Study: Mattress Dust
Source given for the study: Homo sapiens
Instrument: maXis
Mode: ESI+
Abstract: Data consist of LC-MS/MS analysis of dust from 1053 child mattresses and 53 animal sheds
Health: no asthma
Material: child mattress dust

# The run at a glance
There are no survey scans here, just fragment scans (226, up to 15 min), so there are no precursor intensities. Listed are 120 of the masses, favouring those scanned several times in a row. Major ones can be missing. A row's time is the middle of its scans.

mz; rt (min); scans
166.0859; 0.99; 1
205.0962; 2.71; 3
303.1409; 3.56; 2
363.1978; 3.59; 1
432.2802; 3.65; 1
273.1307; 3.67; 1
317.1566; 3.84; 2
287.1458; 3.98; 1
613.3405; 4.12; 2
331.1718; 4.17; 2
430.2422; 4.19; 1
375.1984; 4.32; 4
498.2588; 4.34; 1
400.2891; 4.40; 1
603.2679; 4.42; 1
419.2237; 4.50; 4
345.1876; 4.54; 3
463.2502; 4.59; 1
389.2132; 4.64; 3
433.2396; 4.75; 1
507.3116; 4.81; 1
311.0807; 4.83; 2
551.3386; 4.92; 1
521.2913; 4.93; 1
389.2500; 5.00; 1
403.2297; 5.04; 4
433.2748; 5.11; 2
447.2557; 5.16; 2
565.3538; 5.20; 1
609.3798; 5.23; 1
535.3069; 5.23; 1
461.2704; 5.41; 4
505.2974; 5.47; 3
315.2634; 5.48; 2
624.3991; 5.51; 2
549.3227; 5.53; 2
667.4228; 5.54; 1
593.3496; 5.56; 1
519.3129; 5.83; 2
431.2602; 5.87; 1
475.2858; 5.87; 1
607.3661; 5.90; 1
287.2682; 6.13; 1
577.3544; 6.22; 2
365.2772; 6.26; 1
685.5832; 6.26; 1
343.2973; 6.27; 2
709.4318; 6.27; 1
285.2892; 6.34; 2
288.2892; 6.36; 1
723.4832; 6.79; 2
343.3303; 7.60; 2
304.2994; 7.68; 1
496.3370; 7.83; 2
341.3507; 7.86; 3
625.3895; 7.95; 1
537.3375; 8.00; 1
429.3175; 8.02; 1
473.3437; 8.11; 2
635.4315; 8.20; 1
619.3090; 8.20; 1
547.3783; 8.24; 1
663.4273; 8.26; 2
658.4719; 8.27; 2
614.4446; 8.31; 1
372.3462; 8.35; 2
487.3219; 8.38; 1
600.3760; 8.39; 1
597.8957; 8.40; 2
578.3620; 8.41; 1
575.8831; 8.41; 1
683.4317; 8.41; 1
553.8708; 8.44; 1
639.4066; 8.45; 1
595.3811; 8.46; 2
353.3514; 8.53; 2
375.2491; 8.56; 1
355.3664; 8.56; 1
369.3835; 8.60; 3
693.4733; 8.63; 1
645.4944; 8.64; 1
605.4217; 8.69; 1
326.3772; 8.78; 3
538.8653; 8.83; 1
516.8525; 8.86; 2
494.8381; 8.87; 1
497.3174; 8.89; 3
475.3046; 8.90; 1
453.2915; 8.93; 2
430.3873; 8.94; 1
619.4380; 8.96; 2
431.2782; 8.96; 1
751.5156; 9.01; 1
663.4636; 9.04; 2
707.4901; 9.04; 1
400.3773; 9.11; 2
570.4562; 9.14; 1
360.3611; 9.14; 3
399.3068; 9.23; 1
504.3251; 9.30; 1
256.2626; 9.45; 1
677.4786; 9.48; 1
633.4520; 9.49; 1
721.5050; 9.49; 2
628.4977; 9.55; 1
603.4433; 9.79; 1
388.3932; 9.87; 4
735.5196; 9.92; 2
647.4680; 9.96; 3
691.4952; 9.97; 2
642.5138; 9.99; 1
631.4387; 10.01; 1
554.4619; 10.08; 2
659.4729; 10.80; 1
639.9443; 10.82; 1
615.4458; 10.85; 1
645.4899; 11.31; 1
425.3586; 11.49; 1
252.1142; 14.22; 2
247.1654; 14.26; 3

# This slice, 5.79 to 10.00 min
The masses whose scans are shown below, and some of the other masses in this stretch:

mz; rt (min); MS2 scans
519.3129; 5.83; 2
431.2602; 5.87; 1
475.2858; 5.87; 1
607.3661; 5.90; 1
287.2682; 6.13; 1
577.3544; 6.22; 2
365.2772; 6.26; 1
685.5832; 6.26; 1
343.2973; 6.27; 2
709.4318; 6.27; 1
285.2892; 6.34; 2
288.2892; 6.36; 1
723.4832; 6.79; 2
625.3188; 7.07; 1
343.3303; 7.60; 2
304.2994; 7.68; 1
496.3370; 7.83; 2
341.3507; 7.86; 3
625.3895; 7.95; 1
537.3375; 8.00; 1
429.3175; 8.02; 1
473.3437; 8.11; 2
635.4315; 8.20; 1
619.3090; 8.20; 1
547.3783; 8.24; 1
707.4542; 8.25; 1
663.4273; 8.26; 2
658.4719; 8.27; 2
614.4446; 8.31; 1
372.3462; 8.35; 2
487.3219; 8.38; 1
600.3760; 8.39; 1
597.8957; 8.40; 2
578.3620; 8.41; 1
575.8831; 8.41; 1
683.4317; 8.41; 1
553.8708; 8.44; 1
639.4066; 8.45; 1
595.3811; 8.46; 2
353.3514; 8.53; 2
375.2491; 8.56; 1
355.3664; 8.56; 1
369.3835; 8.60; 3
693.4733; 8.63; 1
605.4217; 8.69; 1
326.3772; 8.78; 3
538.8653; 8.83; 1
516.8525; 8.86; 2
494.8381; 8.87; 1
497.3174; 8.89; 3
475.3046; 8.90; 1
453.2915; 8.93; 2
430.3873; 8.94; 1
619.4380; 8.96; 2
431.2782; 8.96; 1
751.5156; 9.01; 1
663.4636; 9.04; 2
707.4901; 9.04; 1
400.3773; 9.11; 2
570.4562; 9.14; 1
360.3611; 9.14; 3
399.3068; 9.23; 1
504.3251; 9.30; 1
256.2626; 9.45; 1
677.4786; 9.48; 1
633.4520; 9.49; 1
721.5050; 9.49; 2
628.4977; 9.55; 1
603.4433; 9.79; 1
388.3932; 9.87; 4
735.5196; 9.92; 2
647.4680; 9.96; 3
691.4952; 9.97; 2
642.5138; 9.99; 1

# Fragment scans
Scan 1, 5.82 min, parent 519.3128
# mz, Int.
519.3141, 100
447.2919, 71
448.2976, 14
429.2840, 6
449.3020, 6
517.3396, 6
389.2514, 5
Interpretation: Ion C24H48NaO10+, likely [M+Na]+ of C24H48O10; structure open. (p = 0.84). Likely class: Carboxylic acids and derivatives.
Candidates for C24H48O10 [M+Na]+, with the chance of each: CC(O)COC(C)COC(C)COC(C)COC(C)COC(C)COC(C)COCCC(=O)O, p=22%; CC(O)COC(C)COC(C)COC(C)COC(C)COC(C)COC(C)COC(C)C(=O)O (in silico), p=4%; CCCCCCCOCCOCCOCCOCCOCCOCCOCCOCCC(=O)O, p=3%; CC(CO)OCC(C)OCC(C)OCC(C)OCC(C)OCC(C)OCC(C)OCCC(=O)O (in silico), p=3%; something else, p=68%

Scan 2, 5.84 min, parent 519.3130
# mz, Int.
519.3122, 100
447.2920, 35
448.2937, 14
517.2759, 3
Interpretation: Ion C24H48NaO10+, likely [M+Na]+ of C24H48O10; structure open. (p = 0.79). Likely class: Carboxylic acids and derivatives. A better scan would help confirm this.
Candidates for C24H48O10 [M+Na]+, with the chance of each: CC(O)COC(C)COC(C)COC(C)COC(C)COC(C)COC(C)COCCC(=O)O, p=16%; CC(O)COC(C)COC(C)COC(C)COC(C)COC(C)COC(C)COC(C)C(=O)O (in silico), p=3%; something else, p=81%

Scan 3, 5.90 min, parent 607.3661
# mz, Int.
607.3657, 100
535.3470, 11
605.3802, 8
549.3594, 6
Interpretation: Ion formula probably C28H56NaO12+. (p = 0.51)

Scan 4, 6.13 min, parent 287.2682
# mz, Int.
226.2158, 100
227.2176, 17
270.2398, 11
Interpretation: Ion C16H35N2O2+, likely [M+H]+ of C16H34N2O2; structure open. (p = 0.99).
Candidates for C16H34N2O2 [M+H]+, with the chance of each: N-[2-(2-hydroxyethylamino)ethyl]dodecanamide, CCCCCCCCCCCC(=O)NCCNCCO, p=47%; N-(2-aminoethyl)-N-(2-hydroxyethyl)dodecanamide, CCCCCCCCCCCC(=O)N(CCN)CCO, p=5%; something else, p=48%
Peaks: m/z 226.2158 C14H28NO+ (C2H7NO lost); m/z 270.2398 C16H32NO2+ (NH3 lost)

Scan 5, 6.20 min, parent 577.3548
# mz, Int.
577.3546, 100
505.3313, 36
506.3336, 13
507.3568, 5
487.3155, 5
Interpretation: Tentatively CCCCCCCCOCCOCCOCCOCCOCCOCCOCCOCCOCCC(=O)O (C27H54O11, [M+Na]+). (p = 0.50). Likely class: Carboxylic acids and derivatives.
Candidates for C27H54O11 [M+Na]+, with the chance of each: CCCCCCCCOCCOCCOCCOCCOCCOCCOCCOCCOCCC(=O)O, p=50%; something else, p=50%
Peaks: m/z 487.3155 C22H47O11+ (C5H7Na lost); m/z 507.3568 C26H51O9+ (CH3NaO2 lost); m/z 577.3546 C27H54NaO11+ (precursor)

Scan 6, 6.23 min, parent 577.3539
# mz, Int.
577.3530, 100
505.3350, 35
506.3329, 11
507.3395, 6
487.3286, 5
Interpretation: Ion C27H54NaO11+, likely [M+Na]+ of C27H54O11; structure open. A better scan would help confirm this. (p = 0.91).
Candidates for C27H54O11 [M+Na]+, with the chance of each: CCCCCCCCOCCOCCOCCOCCOCCOCCOCCOCCOCCC(=O)O, p=46%; something else, p=54%

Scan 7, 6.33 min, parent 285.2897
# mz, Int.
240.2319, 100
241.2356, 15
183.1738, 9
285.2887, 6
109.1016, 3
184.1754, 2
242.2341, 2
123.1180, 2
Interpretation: [M+H]+ of C17H36N2O; probably N-[3-(Dimethylamino)propyl]dodecanamide, CCCCCCCCCCCC(=O)NCCCN(C)C or a near isomer. (p = 0.90). Likely class: Fatty Acyls.
Peaks: m/z 183.1738 C12H23O+; m/z 240.2319 C15H30NO+ (C2H7N lost); m/z 285.2887 C17H37N2O+ (precursor)

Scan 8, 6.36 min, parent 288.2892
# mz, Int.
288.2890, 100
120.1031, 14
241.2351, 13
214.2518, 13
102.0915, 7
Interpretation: Tentatively 2,3-dihydroxypropyl-dodecyl-dimethylazanium, CCCCCCCCCCCC[N+](C)(C)CC(O)CO or a related isomer (C17H38NO2, [M]+). (p = 0.65).
Peaks: m/z 102.0915 C5H12NO+; m/z 120.1031 C5H14NO2+; m/z 214.2518 C14H32N+ (C3H6O2 lost); m/z 288.2890 C17H38NO2+ (precursor)

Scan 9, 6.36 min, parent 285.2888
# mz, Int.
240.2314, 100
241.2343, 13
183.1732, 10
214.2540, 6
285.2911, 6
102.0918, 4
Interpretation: Ion C17H37N2O+, likely [M+H]+ of C17H36N2O; structure open. (p = 0.75).
Candidates for C17H36N2O [M+H]+, with the chance of each: N-[3-(Dimethylamino)propyl]dodecanamide, CCCCCCCCCCCC(=O)NCCCN(C)C, p=37%; N-[2-(dimethylamino)ethyl]tridecanamide, CCCCCCCCCCCCC(=O)NCCN(C)C, p=11%; N-[3-(ethylamino)propyl]dodecanamide, CCCCCCCCCCCC(=O)NCCCNCC, p=7%; something else, p=45%
Peaks: m/z 102.0918 C5H12NO+; m/z 183.1732 C12H23O+; m/z 214.2540 C14H32N+ (C3H5NO lost); m/z 240.2314 C15H30NO+ (C2H7N lost); m/z 285.2911 C17H37N2O+ (precursor)

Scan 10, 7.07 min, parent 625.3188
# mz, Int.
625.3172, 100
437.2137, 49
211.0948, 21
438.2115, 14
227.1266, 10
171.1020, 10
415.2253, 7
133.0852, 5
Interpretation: Ion formula probably C30H50NaO12+.
Peaks: m/z 133.0852 C6H13O3+; m/z 171.1020 C9H15O3+; m/z 415.2253 C19H36NaO8+; m/z 625.3172 C30H50NaO12+ (precursor)

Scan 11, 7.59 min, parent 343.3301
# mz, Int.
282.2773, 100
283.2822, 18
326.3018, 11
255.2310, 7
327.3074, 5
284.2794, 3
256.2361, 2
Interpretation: Ion C20H43N2O2+, likely [M+H]+ of C20H42N2O2; structure open. (p = 0.99).
Peaks: m/z 255.2310 C16H31O2+ (C4H12N2 lost); m/z 282.2773 C18H36NO+ (C2H7NO lost); m/z 326.3018 C20H40NO2+ (NH3 lost)

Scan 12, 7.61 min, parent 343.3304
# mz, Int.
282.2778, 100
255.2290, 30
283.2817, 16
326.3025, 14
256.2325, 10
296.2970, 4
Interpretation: Ion C20H43N2O2+, likely [M+H]+ of C20H42N2O2; structure open. (p = 0.98).
Peaks: m/z 255.2290 C16H31O2+ (C4H12N2 lost); m/z 282.2778 C18H36NO+ (C2H7NO lost); m/z 296.2970 C19H38NO+ (CH5NO lost); m/z 326.3025 C20H40NO2+ (NH3 lost)

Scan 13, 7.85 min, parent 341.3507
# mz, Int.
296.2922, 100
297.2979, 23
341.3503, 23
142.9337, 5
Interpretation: Ion formula probably C21H45N2O+. (p = 0.78). Likely class: Fatty Acyls.
Candidates for C21H44N2O [M+H]+, with the chance of each: N-[3-(dimethylamino)propyl]hexadecanamide, CCCCCCCCCCCCCCCC(=O)NCCCN(C)C, p=13%; N-[2-(dimethylamino)ethyl]heptadecanamide, CCCCCCCCCCCCCCCCC(=O)NCCN(C)C, p=9%; N-[2-(dimethylamino)ethyl]-N-methylhexadecanamide, CCCCCCCCCCCCCCCC(=O)N(C)CCN(C)C, p=3%; something else, p=75%
Peaks: m/z 296.2922 C19H38NO+ (C2H7N lost); m/z 341.3503 C21H45N2O+ (precursor)

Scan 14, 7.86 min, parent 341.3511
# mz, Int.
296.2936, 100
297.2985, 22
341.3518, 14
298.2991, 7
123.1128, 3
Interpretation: [M+H]+ of C21H44N2O; probably N-[3-(dimethylamino)propyl]hexadecanamide, CCCCCCCCCCCCCCCC(=O)NCCCN(C)C or a near isomer. (p = 0.74). Likely class: Fatty Acyls.
Peaks: m/z 296.2936 C19H38NO+ (C2H7N lost); m/z 341.3518 C21H45N2O+ (precursor)

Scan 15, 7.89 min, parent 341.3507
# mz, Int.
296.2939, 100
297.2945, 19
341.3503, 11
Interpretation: Ion C21H45N2O+, likely [M+H]+ of C21H44N2O; structure open. (p = 0.99). Likely class: Fatty Acyls.
Candidates for C21H44N2O [M+H]+, with the chance of each: N-[3-(dimethylamino)propyl]hexadecanamide, CCCCCCCCCCCCCCCC(=O)NCCCN(C)C, p=42%; N-[2-(dimethylamino)ethyl]-N-methylhexadecanamide, CCCCCCCCCCCCCCCC(=O)N(C)CCN(C)C, p=5%; N-[2-(dimethylamino)ethyl]heptadecanamide, CCCCCCCCCCCCCCCCC(=O)NCCN(C)C, p=4%; something else, p=49%
Peaks: m/z 296.2939 C19H38NO+ (C2H7N lost); m/z 341.3503 C21H45N2O+ (precursor)

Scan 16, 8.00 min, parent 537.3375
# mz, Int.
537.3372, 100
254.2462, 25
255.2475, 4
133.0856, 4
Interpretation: Ion formula probably C28H50NaO8+. A better scan would help confirm this.

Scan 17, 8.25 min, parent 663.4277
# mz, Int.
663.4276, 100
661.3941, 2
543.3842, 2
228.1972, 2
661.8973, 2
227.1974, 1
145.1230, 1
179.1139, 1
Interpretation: Ion formula probably C32H64NaO12+. A better scan would help confirm this.

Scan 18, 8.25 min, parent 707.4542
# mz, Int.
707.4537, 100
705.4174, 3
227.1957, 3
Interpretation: Ion formula probably C34H68NaO13+. A better scan would help confirm this.

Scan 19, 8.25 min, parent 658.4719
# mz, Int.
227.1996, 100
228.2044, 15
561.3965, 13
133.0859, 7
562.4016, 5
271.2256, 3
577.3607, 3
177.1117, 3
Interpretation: [M+NH4]+ of C32H64O12; probably CCCCCCCCCCCC(=O)OCCOCCOCCOCCOCCOCCOCCOCCOCCOCCO or a near isomer. (p = 0.72).
Peaks: m/z 133.0859 C6H13O3+; m/z 227.1996 C14H27O2+; m/z 561.3965 C30H57O9+

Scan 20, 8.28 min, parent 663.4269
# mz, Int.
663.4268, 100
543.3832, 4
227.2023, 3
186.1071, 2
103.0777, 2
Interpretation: Comes out with scan 19, and the two masses fit one molecule, C32H64O12, as [M+NH4]+ there and [M+Na]+ here. Tentatively CCCCCCCCCCCC(=O)OCCOCCOCCOCCOCCOCCOCCOCCOCCOCCO or a related isomer (C32H64O12, [M+Na]+). A better scan would help confirm this. (p = 0.57).
Peaks: m/z 227.2023 C14H27O2+; m/z 663.4268 C32H64NaO12+ (precursor)

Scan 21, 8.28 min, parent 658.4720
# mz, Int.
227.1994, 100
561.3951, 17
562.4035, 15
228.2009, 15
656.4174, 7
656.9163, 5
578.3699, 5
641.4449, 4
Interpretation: [M+NH4]+ of C32H64O12; probably CCCCCCCCCCCC(=O)OCCOCCOCCOCCOCCOCCOCCOCCOCCOCCO or a near isomer. (p = 0.72).
Peaks: m/z 227.1994 C14H27O2+; m/z 561.3951 C30H57O9+; m/z 641.4449 C32H65O12+ (NH3 lost)

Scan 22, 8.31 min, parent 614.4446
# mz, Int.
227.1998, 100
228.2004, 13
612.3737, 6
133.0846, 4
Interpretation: Tentatively CCCCCCCCCCCC(=O)OCCOCCOCCOCCOCCOCCOCCOCCOCCO or a related isomer (C30H60O11, [M+NH4]+). (p = 0.70). Likely class: Fatty Acyls.
Peaks: m/z 227.1998 C14H27O2+

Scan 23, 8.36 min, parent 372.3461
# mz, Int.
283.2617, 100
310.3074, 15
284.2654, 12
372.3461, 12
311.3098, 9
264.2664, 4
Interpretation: Ion C22H46NO3+, likely [M+H]+ of C22H45NO3; structure open. (p = 0.82).
Candidates for C22H46NO3 [M]+, with the chance of each: 2-hexadecanoyloxyethyl-(2-hydroxyethyl)-dimethylazanium, CCCCCCCCCCCCCCCC(=O)OCC[N+](C)(C)CCO, p=11%; something else, p=89%
Peaks: m/z 283.2617 C18H35O2+ (C4H11NO lost); m/z 310.3074 C20H40NO+ (C2H6O2 lost); m/z 372.3461 C22H46NO3+ (precursor)

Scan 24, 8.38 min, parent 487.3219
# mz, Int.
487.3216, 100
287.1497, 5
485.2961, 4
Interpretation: Tentatively 3,6,9,12,15,18-Hexaoxatriacontanoic acid, CCCCCCCCCCCCOCCOCCOCCOCCOCCOCC(=O)O or a related isomer (C24H48O8, [M+Na]+). A better scan would help confirm this. (p = 0.66).
Peaks: m/z 287.1497 C12H24NaO6+; m/z 487.3216 C24H48NaO8+ (precursor)

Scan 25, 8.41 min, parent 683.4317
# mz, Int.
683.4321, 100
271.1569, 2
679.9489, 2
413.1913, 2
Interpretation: Ion formula probably C37H63O11+. A better scan would help confirm this.

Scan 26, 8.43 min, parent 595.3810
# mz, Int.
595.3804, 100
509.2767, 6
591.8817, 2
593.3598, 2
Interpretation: Ion formula C33H55O9+; adduct and structure open. A better scan would help confirm this. (p = 0.91).
Candidates for C33H54O9 [M+H]+, with the chance of each: CC(C)CCC(O)C(C)C1C(OC2OC(CO)C(O)C(O)C2O)CC2C3CC=C4CC(O)CCC4(C)C3CC(=O)C21C, p=30%; something else, p=70%
Peaks: m/z 509.2767 C27H41O9+ (C6H14 lost); m/z 595.3804 C33H55O9+ (precursor)

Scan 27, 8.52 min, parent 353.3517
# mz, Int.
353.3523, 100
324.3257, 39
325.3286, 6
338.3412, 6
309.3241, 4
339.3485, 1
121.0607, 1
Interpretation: Ion C22H45N2O+, likely [M+H]+ of C22H44N2O; structure open. (p = 0.78).
Candidates, with the chance of each: 2-(2-heptadecyl-4,5-dihydroimidazol-1-yl)ethanol, CCCCCCCCCCCCCCCCCC1=NCCN1CCO as [M+H]+, p=43%; CCCCCCCCCCCCCCCC1=NCC[N+]1(CC)CCO as [M]+, p=4%; something else, p=53%
Peaks: m/z 309.3241 C20H41N2+ (C2H4O lost); m/z 324.3257 C21H42NO+ (CH3N lost); m/z 353.3523 C22H45N2O+ (precursor)

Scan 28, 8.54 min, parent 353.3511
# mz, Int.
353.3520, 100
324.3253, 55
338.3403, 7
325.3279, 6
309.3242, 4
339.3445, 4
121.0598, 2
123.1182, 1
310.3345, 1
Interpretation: Ion C22H45N2O+, likely [M+H]+ of C22H44N2O; structure open. (p = 0.78).
Candidates, with the chance of each: 2-(2-heptadecyl-4,5-dihydroimidazol-1-yl)ethanol, CCCCCCCCCCCCCCCCCC1=NCCN1CCO as [M+H]+, p=43%; CCCCCCCCCCCCCCCC1=NCC[N+]1(CC)CCO as [M]+, p=4%; something else, p=53%
Peaks: m/z 309.3242 C20H41N2+ (C2H4O lost); m/z 324.3253 C21H42NO+ (CH3N lost); m/z 353.3520 C22H45N2O+ (precursor)

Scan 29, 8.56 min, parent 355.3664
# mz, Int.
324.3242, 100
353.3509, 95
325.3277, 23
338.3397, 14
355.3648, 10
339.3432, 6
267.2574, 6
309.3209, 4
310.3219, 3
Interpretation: Ion C22H47N2O+, likely [M+H]+ of C22H46N2O; structure open.

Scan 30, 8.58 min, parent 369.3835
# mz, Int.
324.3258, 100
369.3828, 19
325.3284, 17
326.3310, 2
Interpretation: [M+H]+ of C23H48N2O; probably Stearamidopropyl dimethylamine, CCCCCCCCCCCCCCCCCC(=O)NCCCN(C)C or a near isomer. (p = 0.80). Likely class: Fatty Acyls.
Peaks: m/z 324.3258 C21H42NO+ (C2H7N lost); m/z 369.3828 C23H49N2O+ (precursor)

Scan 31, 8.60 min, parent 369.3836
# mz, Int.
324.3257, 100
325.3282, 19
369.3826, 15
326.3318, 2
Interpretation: [M+H]+ of C23H48N2O; probably Stearamidopropyl dimethylamine, CCCCCCCCCCCCCCCCCC(=O)NCCCN(C)C or a near isomer. (p = 0.80). Likely class: Fatty Acyls.
Peaks: m/z 324.3257 C21H42NO+ (C2H7N lost); m/z 369.3826 C23H49N2O+ (precursor)

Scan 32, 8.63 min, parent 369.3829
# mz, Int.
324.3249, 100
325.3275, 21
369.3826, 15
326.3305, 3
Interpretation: [M+H]+ of C23H48N2O; probably Stearamidopropyl dimethylamine, CCCCCCCCCCCCCCCCCC(=O)NCCCN(C)C or a near isomer. (p = 0.80). Likely class: Fatty Acyls.
Peaks: m/z 324.3249 C21H42NO+ (C2H7N lost); m/z 369.3826 C23H49N2O+ (precursor)

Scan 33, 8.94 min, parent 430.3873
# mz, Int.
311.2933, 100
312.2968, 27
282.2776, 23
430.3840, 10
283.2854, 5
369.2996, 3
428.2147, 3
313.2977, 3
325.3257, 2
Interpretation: Tentatively bis(2-hydroxyethyl)-methyl-(2-octadecanoyloxyethyl)azanium, CCCCCCCCCCCCCCCCCC(=O)OCC[N+](C)(CCO)CCO or a related isomer (C25H52NO4, [M]+). (p = 0.60).
Peaks: m/z 282.2776 C18H36NO+; m/z 311.2933 C20H39O2+; m/z 430.3840 C25H52NO4+ (precursor)

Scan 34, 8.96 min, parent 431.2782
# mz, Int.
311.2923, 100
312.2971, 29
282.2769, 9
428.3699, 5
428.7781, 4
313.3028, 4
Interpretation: Ion formula probably C26H39O5+. A better scan would help confirm this.

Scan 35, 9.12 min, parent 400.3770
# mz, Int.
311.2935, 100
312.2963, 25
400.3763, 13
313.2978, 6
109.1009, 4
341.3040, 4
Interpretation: Tentatively 2-hydroxyethyl-dimethyl-(2-octadecanoyloxyethyl)azanium, CCCCCCCCCCCCCCCCCC(=O)OCC[N+](C)(C)CCO or a related isomer (C24H50NO3, [M]+). (p = 0.59).
Peaks: m/z 109.1009 C8H13+; m/z 311.2935 C20H39O2+ (C4H11NO lost); m/z 400.3763 C24H50NO3+ (precursor)

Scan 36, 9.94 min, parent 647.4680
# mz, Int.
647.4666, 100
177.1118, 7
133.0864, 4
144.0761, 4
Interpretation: Ion C33H68NaO10+, likely [M+Na]+ of C33H68O10; structure open. A better scan would help confirm this. (p = 0.72).
Candidates for C33H68O10 [M+Na]+, with the chance of each: CCCCCCCCCCCCCCCOCCOCCOCCOCCOCCOCCOCCOCCOCCO, p=17%; CCCCCCCCCCCCOCC(C)OCC(C)OCC(C)OCCOCCOCCOCCOCCOCCO, p=7%; CCCCCCCCCCCCCOCCOCCOCCOCCOCCOCCOCCOCCOCCOCC, p=6%; something else, p=70%
Peaks: m/z 133.0864 C6H13O3+; m/z 177.1118 C8H17O4+; m/z 647.4666 C33H68NaO10+ (precursor)

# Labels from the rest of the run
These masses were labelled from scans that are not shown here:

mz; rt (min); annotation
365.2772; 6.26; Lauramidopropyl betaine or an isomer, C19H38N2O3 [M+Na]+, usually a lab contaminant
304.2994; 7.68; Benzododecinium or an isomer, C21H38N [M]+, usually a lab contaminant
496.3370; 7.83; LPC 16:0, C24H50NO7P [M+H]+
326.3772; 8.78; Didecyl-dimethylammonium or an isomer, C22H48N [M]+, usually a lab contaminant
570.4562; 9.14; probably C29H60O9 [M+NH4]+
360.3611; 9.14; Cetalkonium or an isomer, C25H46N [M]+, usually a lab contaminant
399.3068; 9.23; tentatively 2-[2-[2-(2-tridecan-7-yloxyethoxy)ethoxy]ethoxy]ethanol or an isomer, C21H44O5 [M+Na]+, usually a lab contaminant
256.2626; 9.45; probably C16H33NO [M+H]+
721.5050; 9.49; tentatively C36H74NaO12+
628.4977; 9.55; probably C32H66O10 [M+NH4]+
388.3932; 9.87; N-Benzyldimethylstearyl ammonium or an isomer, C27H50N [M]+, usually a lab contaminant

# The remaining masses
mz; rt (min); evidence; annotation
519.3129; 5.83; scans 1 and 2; probably C24H48O10 [M+Na]+
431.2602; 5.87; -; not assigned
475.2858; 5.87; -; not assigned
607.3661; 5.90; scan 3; tentatively C28H56NaO12+
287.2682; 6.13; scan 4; probably C16H34N2O2 [M+H]+
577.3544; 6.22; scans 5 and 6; tentatively CCCCCCCCOCCOCCOCCOCCOCCOCCOCCOCCOCCC(=O)O, C27H54O11 [M+Na]+, usually a lab contaminant
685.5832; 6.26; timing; probably [2M+H]+ of the molecule that gives 365.2772 (Lauramidopropyl betaine or an isomer), usually a lab contaminant
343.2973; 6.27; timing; probably [M+H]+ of the molecule that gives 365.2772 (Lauramidopropyl betaine or an isomer), usually a lab contaminant
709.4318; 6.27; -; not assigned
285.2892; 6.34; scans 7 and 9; likely N-[3-(Dimethylamino)propyl]dodecanamide or an isomer, C17H36N2O [M+H]+, usually a lab contaminant
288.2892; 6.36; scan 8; tentatively 2,3-dihydroxypropyl-dodecyl-dimethylazanium or an isomer, C17H38NO2 [M]+, usually a lab contaminant
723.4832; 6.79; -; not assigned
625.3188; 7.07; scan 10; tentatively C30H50NaO12+
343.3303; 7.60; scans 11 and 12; probably C20H42N2O2 [M+H]+
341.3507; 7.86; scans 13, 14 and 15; likely N-[3-(dimethylamino)propyl]hexadecanamide or an isomer, C21H44N2O [M+H]+, usually a lab contaminant
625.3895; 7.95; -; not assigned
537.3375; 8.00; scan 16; tentatively C28H50NaO8+
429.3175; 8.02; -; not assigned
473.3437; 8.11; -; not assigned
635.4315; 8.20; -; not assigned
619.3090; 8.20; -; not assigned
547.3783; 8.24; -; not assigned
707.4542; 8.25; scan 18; tentatively C34H68NaO13+
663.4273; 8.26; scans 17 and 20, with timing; probably [M+Na]+ of the molecule that gives 658.4719 (C32H64O12), usually a lab contaminant
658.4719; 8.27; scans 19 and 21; likely CCCCCCCCCCCC(=O)OCCOCCOCCOCCOCCOCCOCCOCCOCCOCCO or an isomer, C32H64O12 [M+NH4]+, usually a lab contaminant
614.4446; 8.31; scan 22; tentatively CCCCCCCCCCCC(=O)OCCOCCOCCOCCOCCOCCOCCOCCOCCO or an isomer, C30H60O11 [M+NH4]+, usually a lab contaminant
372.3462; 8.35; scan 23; probably C22H45NO3 [M+H]+
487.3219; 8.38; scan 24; tentatively 3,6,9,12,15,18-Hexaoxatriacontanoic acid or an isomer, C24H48O8 [M+Na]+, usually a lab contaminant
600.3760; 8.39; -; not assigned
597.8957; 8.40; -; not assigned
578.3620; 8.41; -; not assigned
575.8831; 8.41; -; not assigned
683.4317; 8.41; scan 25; tentatively C37H63O11+
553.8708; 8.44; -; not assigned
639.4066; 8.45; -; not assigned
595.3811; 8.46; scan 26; probably C33H55O9+
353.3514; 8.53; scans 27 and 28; probably C22H44N2O [M+H]+
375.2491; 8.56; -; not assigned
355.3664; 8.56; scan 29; probably C22H46N2O [M+H]+
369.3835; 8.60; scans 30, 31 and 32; likely Stearamidopropyl dimethylamine or an isomer, C23H48N2O [M+H]+, usually a lab contaminant
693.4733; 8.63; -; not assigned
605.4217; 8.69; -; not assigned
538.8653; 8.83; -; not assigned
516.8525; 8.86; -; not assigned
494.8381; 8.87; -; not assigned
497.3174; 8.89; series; likely an ethoxylated polymer, one of a series 44.026 Da apart in neutral mass
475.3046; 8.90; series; likely an ethoxylated polymer, one of a series 44.026 Da apart in neutral mass
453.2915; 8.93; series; likely an ethoxylated polymer, one of a series 44.026 Da apart in neutral mass
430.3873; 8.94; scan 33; tentatively bis(2-hydroxyethyl)-methyl-(2-octadecanoyloxyethyl)azanium or an isomer, C25H52NO4 [M]+, usually a lab contaminant
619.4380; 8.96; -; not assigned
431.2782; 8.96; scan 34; tentatively C26H39O5+, in a PEG-type series, so probably a contaminant
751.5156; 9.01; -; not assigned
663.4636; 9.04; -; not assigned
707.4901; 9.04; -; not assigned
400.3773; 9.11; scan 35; tentatively 2-hydroxyethyl-dimethyl-(2-octadecanoyloxyethyl)azanium or an isomer, C24H50NO3 [M]+, usually a lab contaminant
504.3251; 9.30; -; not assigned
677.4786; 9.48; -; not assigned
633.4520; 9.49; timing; probably [M+Na]+ of the molecule that gives 628.4977 (C32H66O10)
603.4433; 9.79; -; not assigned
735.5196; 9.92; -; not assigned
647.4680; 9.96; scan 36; probably C33H68O10 [M+Na]+
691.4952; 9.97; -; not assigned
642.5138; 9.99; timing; probably [M+NH4]+ of the molecule that gives 647.4680 (C33H68O10)

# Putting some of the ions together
- At 6.26 min, 3 masses probably come from one molecule, Lauramidopropyl betaine or an isomer (C19H38N2O3), usually a lab contaminant: 365.2772 [M+Na]+, 343.2973 [M+H]+ and 685.5832 [2M+H]+.
- At 8.27 min, 2 masses probably come from one molecule, likely CCCCCCCCCCCC(=O)OCCOCCOCCOCCOCCOCCOCCOCCOCCOCCO or an isomer (C32H64O12), usually a lab contaminant: 658.4719 [M+NH4]+ and 663.4273 [M+Na]+.
- At 9.55 min, 2 masses probably come from one molecule, C32H66O10: 628.4977 [M+NH4]+ and 633.4520 [M+Na]+.
- At 9.96 min, 2 masses probably come from one molecule, C33H68O10: 647.4680 [M+Na]+ and 642.5138 [M+NH4]+.